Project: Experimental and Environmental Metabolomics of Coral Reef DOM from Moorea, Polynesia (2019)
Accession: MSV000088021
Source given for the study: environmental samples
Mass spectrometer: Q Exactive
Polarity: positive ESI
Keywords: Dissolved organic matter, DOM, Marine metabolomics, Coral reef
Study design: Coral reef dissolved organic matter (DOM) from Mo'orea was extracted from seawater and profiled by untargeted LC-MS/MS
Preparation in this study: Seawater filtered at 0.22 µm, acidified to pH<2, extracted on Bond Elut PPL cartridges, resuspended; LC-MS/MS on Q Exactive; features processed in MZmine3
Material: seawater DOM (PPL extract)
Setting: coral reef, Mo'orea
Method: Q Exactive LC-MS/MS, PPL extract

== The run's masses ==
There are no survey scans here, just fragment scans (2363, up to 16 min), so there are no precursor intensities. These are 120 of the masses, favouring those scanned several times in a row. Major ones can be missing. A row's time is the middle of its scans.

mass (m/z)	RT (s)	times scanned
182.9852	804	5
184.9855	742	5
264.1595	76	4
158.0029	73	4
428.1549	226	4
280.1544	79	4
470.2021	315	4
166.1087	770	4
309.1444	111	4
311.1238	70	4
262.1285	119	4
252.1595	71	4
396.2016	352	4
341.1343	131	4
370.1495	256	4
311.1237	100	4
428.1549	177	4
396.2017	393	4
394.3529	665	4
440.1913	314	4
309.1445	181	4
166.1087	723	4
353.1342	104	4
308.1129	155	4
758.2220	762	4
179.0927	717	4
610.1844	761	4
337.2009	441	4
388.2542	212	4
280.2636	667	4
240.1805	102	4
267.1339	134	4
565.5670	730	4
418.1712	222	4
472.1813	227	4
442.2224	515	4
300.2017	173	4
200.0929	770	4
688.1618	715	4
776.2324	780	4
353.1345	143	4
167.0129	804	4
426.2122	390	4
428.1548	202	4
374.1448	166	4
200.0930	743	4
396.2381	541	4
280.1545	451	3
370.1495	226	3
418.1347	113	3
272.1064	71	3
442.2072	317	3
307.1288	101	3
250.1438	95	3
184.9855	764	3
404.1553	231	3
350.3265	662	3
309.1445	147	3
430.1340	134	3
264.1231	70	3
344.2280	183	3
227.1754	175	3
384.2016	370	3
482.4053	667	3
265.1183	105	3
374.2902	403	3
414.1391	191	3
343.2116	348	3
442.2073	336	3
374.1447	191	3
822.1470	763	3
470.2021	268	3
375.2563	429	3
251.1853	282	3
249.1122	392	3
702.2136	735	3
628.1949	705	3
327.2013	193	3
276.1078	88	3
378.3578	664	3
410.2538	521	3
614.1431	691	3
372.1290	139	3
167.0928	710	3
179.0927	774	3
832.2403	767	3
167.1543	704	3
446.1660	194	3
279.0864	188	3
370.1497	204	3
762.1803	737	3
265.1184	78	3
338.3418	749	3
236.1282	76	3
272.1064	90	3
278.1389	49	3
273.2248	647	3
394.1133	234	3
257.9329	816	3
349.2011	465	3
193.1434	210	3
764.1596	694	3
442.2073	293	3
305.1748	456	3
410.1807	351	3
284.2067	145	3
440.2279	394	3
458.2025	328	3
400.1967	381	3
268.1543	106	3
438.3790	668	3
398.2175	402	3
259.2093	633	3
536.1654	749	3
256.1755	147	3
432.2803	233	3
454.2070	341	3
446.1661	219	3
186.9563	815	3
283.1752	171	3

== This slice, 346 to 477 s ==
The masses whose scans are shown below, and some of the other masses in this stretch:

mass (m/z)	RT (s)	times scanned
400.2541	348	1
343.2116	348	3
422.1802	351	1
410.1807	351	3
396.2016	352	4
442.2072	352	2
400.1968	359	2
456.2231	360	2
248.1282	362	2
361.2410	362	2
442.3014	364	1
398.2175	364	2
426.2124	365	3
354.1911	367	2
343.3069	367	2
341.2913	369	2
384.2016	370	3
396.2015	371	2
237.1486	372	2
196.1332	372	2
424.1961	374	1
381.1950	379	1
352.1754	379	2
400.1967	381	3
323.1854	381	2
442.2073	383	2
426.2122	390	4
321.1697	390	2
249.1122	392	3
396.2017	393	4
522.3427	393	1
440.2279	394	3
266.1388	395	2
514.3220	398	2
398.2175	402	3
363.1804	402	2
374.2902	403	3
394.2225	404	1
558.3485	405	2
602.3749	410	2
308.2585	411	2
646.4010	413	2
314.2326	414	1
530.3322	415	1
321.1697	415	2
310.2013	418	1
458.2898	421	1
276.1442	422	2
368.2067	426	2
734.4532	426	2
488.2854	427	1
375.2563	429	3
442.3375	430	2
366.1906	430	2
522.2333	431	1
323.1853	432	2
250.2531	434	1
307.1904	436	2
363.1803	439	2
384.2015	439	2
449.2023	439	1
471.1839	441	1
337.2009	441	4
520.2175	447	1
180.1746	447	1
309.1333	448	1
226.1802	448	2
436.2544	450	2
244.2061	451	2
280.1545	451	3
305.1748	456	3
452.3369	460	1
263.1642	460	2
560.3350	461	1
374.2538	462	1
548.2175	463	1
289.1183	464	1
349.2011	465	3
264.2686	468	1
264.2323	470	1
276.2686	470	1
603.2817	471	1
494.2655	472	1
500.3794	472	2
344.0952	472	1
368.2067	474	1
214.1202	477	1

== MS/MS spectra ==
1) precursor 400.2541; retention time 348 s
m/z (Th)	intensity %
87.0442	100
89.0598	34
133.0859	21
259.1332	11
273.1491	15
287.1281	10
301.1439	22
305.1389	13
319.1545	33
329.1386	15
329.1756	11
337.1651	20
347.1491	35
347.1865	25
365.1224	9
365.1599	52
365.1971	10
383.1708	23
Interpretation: Ion formula C17H38NO9+; adduct and structure open. This scan alone may not settle the call. Much of the strong signal is not assigned to this ion.

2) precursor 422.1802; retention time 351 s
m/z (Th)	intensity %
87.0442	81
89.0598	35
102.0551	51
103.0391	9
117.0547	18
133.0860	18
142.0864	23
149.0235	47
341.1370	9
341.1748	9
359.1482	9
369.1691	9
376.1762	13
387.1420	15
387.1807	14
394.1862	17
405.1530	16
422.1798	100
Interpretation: Mass differences fit NH3 to 405.1530, CO to 394.1862. Tentative composition C19H29NNaO8+. This ion alone may not settle the call. Estimated probability 0.72.

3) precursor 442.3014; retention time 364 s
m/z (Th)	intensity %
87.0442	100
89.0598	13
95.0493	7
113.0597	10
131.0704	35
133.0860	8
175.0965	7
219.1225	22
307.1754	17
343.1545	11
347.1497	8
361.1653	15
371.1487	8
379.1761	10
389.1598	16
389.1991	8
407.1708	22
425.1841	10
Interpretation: Fragments with one fitting formula: 133.0860 C6H13O3+, 131.0704 C6H11O3+, 113.0597 C6H9O2+, 89.0598 C4H9O2+, 87.0442 C4H7O2+. Formula candidates: C20H44NO9+, score 0.29. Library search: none.

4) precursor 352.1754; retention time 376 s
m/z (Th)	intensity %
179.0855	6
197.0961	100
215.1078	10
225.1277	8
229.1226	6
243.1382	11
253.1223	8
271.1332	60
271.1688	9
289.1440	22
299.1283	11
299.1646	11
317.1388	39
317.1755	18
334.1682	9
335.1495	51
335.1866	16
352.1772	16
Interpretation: Mass differences fit NH3 to 335.1495, H2O + NH3 to 317.1388. Ion C18H26NO6+, likely [M+NH4]+ of C18H22O6; structure open. Estimated probability 0.94.

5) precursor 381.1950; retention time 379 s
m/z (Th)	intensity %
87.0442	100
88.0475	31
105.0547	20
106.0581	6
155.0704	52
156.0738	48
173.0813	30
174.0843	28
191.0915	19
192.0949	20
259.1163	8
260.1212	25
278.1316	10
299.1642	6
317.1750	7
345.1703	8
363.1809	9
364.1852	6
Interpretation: Tentatively CC(O)CC(=O)OC(C)CC(=O)OC(C)CC(=O)OC(C)CC(=O)O (C16H26O9, [M+NH4]+). Estimated probability 0.61. Class: Carboxylic acids and derivatives. What was isolated is the M+1 isotope of that ion.

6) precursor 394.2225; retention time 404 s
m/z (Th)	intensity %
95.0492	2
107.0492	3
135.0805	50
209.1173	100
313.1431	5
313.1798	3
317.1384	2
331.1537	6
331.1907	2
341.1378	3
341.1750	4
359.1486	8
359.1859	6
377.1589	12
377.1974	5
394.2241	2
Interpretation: Assigned product ions: 209.1173 C12H17O3+, 135.0805 C9H11O+. [M+NH4]+ of C21H28O6: Bisphenol A bis(2,3-dihydroxypropyl) ether, CC(C)(c1ccc(OCC(O)CO)cc1)c1ccc(OCC(O)CO)cc1, or an isomer much like it. Estimated probability 0.90. Class: Benzene and substituted derivatives.
Chance of each structure for C21H28O6 [M+NH4]+:
- Bisphenol A bis(2,3-dihydroxypropyl) ether, CC(C)(c1ccc(OCC(O)CO)cc1)c1ccc(OCC(O)CO)cc1: 0.45
- not listed: 0.55

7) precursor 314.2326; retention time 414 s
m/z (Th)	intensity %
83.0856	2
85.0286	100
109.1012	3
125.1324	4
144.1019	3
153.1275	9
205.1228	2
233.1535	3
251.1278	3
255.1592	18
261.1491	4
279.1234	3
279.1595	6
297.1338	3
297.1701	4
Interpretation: Fragments: 255.1592 C14H23O4+, 85.0286 C4H5O2+. CAR 10:1, C17H31NO4, [M+H]+; acylcarnitine by its class-specific fragments.

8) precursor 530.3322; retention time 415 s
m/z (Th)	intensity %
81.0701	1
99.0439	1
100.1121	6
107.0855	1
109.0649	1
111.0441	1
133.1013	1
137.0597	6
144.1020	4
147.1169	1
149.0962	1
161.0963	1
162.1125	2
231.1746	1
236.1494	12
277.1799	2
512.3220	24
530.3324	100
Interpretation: Peaks explained: 512.3220 C27H46NO8+, 236.1494 C10H22NO5+, 137.0597 C8H9O2+, 100.1121 C6H14N+. Tentative composition C27H48NO9+. Estimated probability 0.69.

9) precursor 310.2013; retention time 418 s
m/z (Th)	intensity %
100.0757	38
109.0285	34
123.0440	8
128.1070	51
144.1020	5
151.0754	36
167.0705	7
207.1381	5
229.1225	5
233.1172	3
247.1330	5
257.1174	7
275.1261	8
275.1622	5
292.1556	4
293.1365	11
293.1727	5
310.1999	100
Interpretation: Assigned ions: 151.0754 C9H11O2+, 128.1070 C7H14NO+, 109.0285 C6H5O2+, 100.0757 C5H10NO+. Tentatively 4-[3-(4-butoxyphenoxy)propyl]-4-oxidomorpholin-4-ium, CCCCOc1ccc(OCCC[N+]2([O-])CCOCC2)cc1 or a related isomer (C17H27NO4, [M+H]+). Estimated probability 0.51. Class: Phenol ethers.
Chance of each structure for C17H27NO4 [M+H]+:
- 4-[3-(4-butoxyphenoxy)propyl]-4-oxidomorpholin-4-ium, CCCCOc1ccc(OCCC[N+]2([O-])CCOCC2)cc1: 0.35
- not listed: 0.65

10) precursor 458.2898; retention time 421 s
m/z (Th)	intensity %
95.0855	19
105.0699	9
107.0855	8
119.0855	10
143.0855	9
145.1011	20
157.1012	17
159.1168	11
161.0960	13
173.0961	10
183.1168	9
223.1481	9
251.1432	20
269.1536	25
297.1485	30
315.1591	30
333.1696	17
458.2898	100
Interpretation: Fragments: 315.1591 C19H23O4+, 297.1485 C19H21O3+, 269.1536 C18H21O2+, 145.1011 C11H13+. Ion formula C27H40NO5+; adduct and structure open. Estimated probability 0.97.

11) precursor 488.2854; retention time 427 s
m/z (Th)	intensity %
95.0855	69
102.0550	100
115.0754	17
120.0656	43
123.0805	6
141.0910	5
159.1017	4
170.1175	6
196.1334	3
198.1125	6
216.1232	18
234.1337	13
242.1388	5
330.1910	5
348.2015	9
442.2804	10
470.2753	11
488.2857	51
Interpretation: Assigned product ions: 102.0550 C4H8NO2+, 95.0855 C7H11+. Ion C24H42NO9+, likely [M+H]+ of C24H41NO9; structure open. Estimated probability 0.79.

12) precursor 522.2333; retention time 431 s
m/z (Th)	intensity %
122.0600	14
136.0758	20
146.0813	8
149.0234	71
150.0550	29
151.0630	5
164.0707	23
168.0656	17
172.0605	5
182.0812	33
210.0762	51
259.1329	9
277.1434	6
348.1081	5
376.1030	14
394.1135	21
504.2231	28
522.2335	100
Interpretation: Peaks explained: 210.0762 C10H12NO4+, 182.0812 C9H12NO3+, 150.0550 C8H8NO2+, 149.0234 C8H5O3+. Tentative composition C26H36NO10+. Estimated probability 0.77.

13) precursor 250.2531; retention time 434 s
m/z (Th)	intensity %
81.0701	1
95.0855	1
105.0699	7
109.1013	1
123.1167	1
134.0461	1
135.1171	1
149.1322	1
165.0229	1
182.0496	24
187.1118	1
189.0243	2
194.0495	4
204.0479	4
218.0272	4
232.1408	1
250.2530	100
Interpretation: Tentative composition C17H32N+. This scan alone may not settle the call.

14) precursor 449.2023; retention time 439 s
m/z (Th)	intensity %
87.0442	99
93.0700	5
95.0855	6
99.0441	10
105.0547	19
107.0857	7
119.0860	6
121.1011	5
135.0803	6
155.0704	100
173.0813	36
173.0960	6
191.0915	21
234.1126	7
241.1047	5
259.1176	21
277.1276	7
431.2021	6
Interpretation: Ion formula C20H33O11+; adduct and structure open. Estimated probability 1.00. Class: Carboxylic acids and derivatives.

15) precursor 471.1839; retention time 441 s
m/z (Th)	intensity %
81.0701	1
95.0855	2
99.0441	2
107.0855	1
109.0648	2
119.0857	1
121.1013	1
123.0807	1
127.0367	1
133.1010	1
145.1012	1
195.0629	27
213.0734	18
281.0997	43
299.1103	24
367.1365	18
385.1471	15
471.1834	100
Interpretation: Assigned ions: 299.1103 C12H20NaO7+, 281.0997 C12H18NaO6+, 195.0629 C8H12NaO4+. [M+Na]+ of C20H32O11, probably CC(O)CC(=O)OC(C)CC(=O)OC(C)CC(=O)OC(C)CC(=O)OC(C)CC(=O)O. Estimated probability 0.77. Class: Carboxylic acids and derivatives.
Chance of each structure for C20H32O11 [M+Na]+:
- CC(O)CC(=O)OC(C)CC(=O)OC(C)CC(=O)OC(C)CC(=O)OC(C)CC(=O)O: 0.77
- not listed: 0.23

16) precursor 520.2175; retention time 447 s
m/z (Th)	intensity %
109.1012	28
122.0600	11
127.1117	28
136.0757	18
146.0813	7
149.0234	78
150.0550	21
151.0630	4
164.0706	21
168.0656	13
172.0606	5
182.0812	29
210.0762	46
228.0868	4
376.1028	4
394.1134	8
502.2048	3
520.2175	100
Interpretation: Peaks explained: 210.0762 C10H12NO4+, 182.0812 C9H12NO3+, 149.0234 C8H5O3+, 109.1012 C8H13+. Tentative composition C26H34NO10+. Estimated probability 0.64.

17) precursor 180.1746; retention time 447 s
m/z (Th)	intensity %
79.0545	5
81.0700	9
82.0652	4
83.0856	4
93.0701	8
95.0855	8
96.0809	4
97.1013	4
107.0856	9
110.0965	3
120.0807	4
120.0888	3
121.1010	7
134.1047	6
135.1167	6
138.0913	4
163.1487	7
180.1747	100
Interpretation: Peaks explained: 107.0856 C8H11+, 95.0855 C7H11+, 93.0701 C7H9+, 81.0700 C6H9+. Ion formula C12H22N+; adduct and structure open. Possibly formed in the source. Estimated probability 1.00.

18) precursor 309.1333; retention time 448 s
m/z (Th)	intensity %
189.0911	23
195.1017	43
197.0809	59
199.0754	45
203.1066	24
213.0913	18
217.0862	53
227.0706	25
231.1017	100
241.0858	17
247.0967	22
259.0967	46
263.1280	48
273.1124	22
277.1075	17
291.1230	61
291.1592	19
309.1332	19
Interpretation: Fragment formulas: 291.1230 C16H19O5+, 231.1017 C14H15O3+. Ion C16H21O6+, likely [M+H]+ of C16H20O6; structure open. Estimated probability 0.97. Class: Prenol lipids.

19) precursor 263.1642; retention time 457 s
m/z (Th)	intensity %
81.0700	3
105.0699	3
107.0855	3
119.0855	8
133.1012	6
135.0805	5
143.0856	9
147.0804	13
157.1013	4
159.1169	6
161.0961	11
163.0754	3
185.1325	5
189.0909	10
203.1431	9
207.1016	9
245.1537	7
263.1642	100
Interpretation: Assigned product ions: 189.0909 C12H13O2+, 161.0961 C11H13O+, 147.0804 C10H11O+. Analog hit: artemisinin | CC1CCC2C(C)C(=O)OC3OC4(C)CCC1C32OO4 | [M+H-H2O]+ | delta -1.9793 | +CH2 -O. 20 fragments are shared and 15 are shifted. That gives C16H23O3+. The scaffold is a hypothesis.

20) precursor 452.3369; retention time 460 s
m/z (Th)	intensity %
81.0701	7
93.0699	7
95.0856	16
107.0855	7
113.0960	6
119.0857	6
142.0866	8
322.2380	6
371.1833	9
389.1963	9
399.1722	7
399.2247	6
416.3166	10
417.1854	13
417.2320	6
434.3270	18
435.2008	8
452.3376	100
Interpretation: Peaks explained: 434.3270 C26H44NO4+, 416.3166 C26H42NO3+, 142.0866 C7H12NO2+, 107.0855 C8H11+, 95.0856 C7H11+, 93.0699 C7H9+. Ion formula C26H46NO5+; adduct and structure open. Estimated probability 0.98.

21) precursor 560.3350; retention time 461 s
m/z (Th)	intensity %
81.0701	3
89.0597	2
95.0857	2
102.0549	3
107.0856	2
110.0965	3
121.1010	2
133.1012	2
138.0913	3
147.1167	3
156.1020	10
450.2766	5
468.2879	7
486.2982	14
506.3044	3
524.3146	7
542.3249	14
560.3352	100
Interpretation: Mass differences fit H2O to 542.3249, 2 H2O to 524.3146, 3 H2O to 506.3044. Formula candidates: C28H51NO8P+, score 0.86; C33H47NNaO5+, score 0.10. If right, neutral C28H50NO8P, [M+H]+. Under C28H51NO8P+: peaks explained: 542.3249 C28H49NO7P+, 486.2982 C25H45NO6P+, 156.1020 C8H14NO2+. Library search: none.

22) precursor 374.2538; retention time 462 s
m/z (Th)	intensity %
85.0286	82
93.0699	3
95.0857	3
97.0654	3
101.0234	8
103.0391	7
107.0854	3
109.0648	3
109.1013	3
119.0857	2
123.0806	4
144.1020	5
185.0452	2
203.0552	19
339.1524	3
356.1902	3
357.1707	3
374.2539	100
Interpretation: Assigned product ions: 203.0552 C8H11O6+, 85.0286 C4H5O2+. Level 3: CAR 12:1;O2 | C19H35NO6 | [M+H]+.

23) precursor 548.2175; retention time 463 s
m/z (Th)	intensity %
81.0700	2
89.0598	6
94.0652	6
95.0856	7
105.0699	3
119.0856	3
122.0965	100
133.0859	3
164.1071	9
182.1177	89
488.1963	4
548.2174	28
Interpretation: Fragments with one fitting formula: 164.1071 C10H14NO+, 122.0965 C8H12N+, 95.0856 C7H11+, 94.0652 C6H8N+, 89.0598 C4H9O2+. Formula candidates: C20H38NO16+, score 0.46; C24H40NO9P2+, score 0.43. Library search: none.

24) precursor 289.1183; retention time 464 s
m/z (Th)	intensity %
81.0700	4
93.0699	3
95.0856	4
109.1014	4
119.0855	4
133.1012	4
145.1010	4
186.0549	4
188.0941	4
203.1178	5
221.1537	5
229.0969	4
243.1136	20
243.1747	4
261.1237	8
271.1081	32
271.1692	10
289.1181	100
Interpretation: Fragments: 271.1081 C15H15N2O3+, 243.1136 C14H15N2O2+. Ion C15H17N2O4+, likely [M+H]+ of C15H16N2O4; structure open. Estimated probability 0.91.

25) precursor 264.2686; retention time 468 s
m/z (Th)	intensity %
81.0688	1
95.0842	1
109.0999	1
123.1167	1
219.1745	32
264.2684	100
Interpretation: Ion formula C18H34N+; adduct and structure open. This scan alone may not settle the call.

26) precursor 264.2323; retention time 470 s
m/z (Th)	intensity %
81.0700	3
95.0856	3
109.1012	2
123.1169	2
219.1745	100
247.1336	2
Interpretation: Ion formula C17H30NO+; adduct and structure open. Estimated probability 0.99. Class: Benzene and substituted derivatives.

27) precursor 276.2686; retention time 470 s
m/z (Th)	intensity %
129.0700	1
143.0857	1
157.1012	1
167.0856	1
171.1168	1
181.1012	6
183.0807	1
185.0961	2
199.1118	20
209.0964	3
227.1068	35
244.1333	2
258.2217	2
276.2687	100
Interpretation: Tentative composition C19H34N+. This scan alone may not settle the call.

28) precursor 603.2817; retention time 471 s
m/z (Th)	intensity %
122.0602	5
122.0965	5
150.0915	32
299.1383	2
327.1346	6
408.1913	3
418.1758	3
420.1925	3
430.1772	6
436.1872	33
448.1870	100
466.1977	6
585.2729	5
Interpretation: Assigned product ions: 448.1870 C25H26N3O5+, 436.1872 C24H26N3O5+. Ion C33H39N4O7+, likely [M+H]+ of C33H38N4O7; structure open. Estimated probability 0.99. Class: Tetrapyrroles and derivatives.
Chance of each structure for C33H38N4O7 [M+H]+:
- CCc1c(Cc2[nH]c3c(c2C)C(=O)CC3=C2N=C(C=C3NC(=O)C(C(O)CO)=C3C)C(C)C2CCC(=O)O)[nH]c(C=O)c1C (in silico): 0.15
- not listed: 0.85

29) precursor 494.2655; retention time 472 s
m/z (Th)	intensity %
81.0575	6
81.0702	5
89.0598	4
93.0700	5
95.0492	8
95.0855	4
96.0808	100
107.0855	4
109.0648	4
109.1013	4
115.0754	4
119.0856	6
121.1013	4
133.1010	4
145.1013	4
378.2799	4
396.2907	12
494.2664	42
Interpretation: Formula candidates: C26H41NO6P+, score 0.51; C28H36N3O5+, score 0.21. If right, neutral C26H40NO6P, [M+H]+. Under C26H41NO6P+: fragments: 396.2907 C26H38NO2+, 96.0808 C6H10N+. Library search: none.

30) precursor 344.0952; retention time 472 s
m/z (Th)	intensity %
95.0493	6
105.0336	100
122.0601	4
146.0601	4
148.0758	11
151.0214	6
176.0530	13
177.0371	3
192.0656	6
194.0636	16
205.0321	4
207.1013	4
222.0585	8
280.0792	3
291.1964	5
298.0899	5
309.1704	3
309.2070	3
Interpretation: Ion C18H18NO4S+, likely [M+H]+ of C18H17NO4S; structure open. Estimated probability 0.94.
Chance of each structure for C18H17NO4S [M+H]+:
- O=C(CSCC(NC(=O)c1ccccc1)C(=O)O)c1ccccc1 (in silico): 0.21
- not listed: 0.79

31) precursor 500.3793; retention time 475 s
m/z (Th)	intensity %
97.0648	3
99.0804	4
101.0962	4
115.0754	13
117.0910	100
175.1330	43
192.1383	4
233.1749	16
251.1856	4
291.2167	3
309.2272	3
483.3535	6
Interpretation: Fragments: 483.3535 C24H51O9+, 233.1749 C12H25O4+, 175.1330 C9H19O3+, 117.0910 C6H13O2+, 115.0754 C6H11O2+, 99.0804 C6H11O+. [M+NH4]+ of C24H50O9, probably PPG (8), CC(O)COC(C)COC(C)COC(C)COC(C)COC(C)COC(C)COC(C)CO. Estimated probability 0.77. Class: Organooxygen compounds.
Chance of each structure for C24H50O9 [M+NH4]+:
- PPG (8), CC(O)COC(C)COC(C)COC(C)COC(C)COC(C)COC(C)COC(C)CO: 0.77
- OCCCOCCCOCCCOCCCOCCCOCCCOCCCOCCCO: 0.05
- CC(O)COC(C)COC(C)COC(C)COCC(C)OCC(C)OCC(C)OCC(C)O: 0.04
- not listed: 0.14

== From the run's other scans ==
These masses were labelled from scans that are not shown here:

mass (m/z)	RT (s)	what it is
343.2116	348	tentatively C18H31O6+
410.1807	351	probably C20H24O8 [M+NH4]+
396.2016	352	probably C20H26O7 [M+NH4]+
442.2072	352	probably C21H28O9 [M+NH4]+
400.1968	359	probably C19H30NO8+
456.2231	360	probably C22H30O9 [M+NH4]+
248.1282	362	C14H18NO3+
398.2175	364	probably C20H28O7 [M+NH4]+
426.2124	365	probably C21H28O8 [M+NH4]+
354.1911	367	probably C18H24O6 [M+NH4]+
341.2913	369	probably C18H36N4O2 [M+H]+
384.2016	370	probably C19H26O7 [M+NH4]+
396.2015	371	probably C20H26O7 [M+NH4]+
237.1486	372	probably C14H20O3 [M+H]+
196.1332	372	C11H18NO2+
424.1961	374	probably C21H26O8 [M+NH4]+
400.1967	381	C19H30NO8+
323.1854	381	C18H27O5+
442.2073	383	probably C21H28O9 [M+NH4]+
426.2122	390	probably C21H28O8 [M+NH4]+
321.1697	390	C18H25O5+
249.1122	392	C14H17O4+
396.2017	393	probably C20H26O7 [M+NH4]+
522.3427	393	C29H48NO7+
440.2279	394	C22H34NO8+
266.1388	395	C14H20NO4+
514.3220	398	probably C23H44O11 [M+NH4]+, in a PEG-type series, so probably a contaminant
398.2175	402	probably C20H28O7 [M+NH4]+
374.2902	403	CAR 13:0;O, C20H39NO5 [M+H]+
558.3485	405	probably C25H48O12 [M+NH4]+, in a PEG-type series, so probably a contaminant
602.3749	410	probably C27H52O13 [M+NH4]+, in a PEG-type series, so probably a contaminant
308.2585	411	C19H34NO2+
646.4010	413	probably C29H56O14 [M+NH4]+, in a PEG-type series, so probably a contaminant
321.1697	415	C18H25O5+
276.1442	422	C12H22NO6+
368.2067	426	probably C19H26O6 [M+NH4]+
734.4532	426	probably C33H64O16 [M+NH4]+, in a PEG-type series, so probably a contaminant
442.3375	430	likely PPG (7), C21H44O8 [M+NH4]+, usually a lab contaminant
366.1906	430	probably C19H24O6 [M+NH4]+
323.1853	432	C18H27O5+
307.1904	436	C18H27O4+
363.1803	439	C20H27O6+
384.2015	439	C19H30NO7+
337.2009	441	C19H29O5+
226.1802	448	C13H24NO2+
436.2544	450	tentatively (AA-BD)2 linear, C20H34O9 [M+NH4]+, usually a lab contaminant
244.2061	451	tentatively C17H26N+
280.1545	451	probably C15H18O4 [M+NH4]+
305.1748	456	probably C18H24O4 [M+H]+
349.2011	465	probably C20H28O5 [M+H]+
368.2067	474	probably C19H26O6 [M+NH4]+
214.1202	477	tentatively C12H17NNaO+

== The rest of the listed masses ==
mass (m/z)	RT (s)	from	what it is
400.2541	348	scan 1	probably C17H38NO9+ (the spectrum may be mixed)
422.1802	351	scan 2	tentatively C19H29NNaO8+
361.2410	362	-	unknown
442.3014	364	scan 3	unknown
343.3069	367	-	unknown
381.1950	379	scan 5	perhaps an isotope peak of C16H30NO9+
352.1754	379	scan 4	probably C18H22O6 [M+NH4]+
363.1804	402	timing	probably [M+H-H2O]+ of the molecule that gives 398.2175 (C20H28O7)
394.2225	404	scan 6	Bisphenol A bis(2,3-dihydroxypropyl) ether or an isomer, C21H28O6 [M+NH4]+, usually a lab contaminant
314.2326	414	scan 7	CAR 10:1, C17H31NO4 [M+H]+
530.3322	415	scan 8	tentatively C27H48NO9+
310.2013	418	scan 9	tentatively 4-[3-(4-butoxyphenoxy)propyl]-4-oxidomorpholin-4-ium or an isomer, C17H27NO4 [M+H]+
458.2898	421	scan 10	C27H40NO5+
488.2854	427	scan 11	probably C24H41NO9 [M+H]+
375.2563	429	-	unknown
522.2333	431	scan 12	tentatively C26H36NO10+
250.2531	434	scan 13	tentatively C17H32N+
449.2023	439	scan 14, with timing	probably [M+H]+ of the molecule that gives 471.1839 (C20H32O11)
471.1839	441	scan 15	likely CC(O)CC(=O)OC(C)CC(=O)OC(C)CC(=O)OC(C)CC(=O)OC(C)CC(=O)O, C20H32O11 [M+Na]+
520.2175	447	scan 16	tentatively C26H34NO10+
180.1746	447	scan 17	C12H22N+
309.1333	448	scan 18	probably C16H20O6 [M+H]+
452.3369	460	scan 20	C26H46NO5+
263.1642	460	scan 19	C16H23O3+
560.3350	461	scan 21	unknown
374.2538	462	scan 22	CAR 12:1;O2, C19H35NO6 [M+H]+
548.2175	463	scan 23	unknown
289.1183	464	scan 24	probably C15H16N2O4 [M+H]+
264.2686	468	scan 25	probably C18H34N+
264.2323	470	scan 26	C17H30NO+
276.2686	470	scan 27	tentatively C19H34N+
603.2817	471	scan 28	probably C33H38N4O7 [M+H]+
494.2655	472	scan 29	unknown
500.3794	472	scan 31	likely PPG (8), C24H50O9 [M+NH4]+, usually a lab contaminant
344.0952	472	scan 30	probably C18H17NO4S [M+H]+

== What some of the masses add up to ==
- At 402 s, 2 masses probably come from one molecule, C20H28O7: 398.2175 [M+NH4]+ and 363.1804 [M+H-H2O]+.
- At 441 s, 2 masses probably come from one molecule, likely CC(O)CC(=O)OC(C)CC(=O)OC(C)CC(=O)OC(C)CC(=O)OC(C)CC(=O)O (C20H32O11): 471.1839 [M+Na]+ and 449.2023 [M+H]+.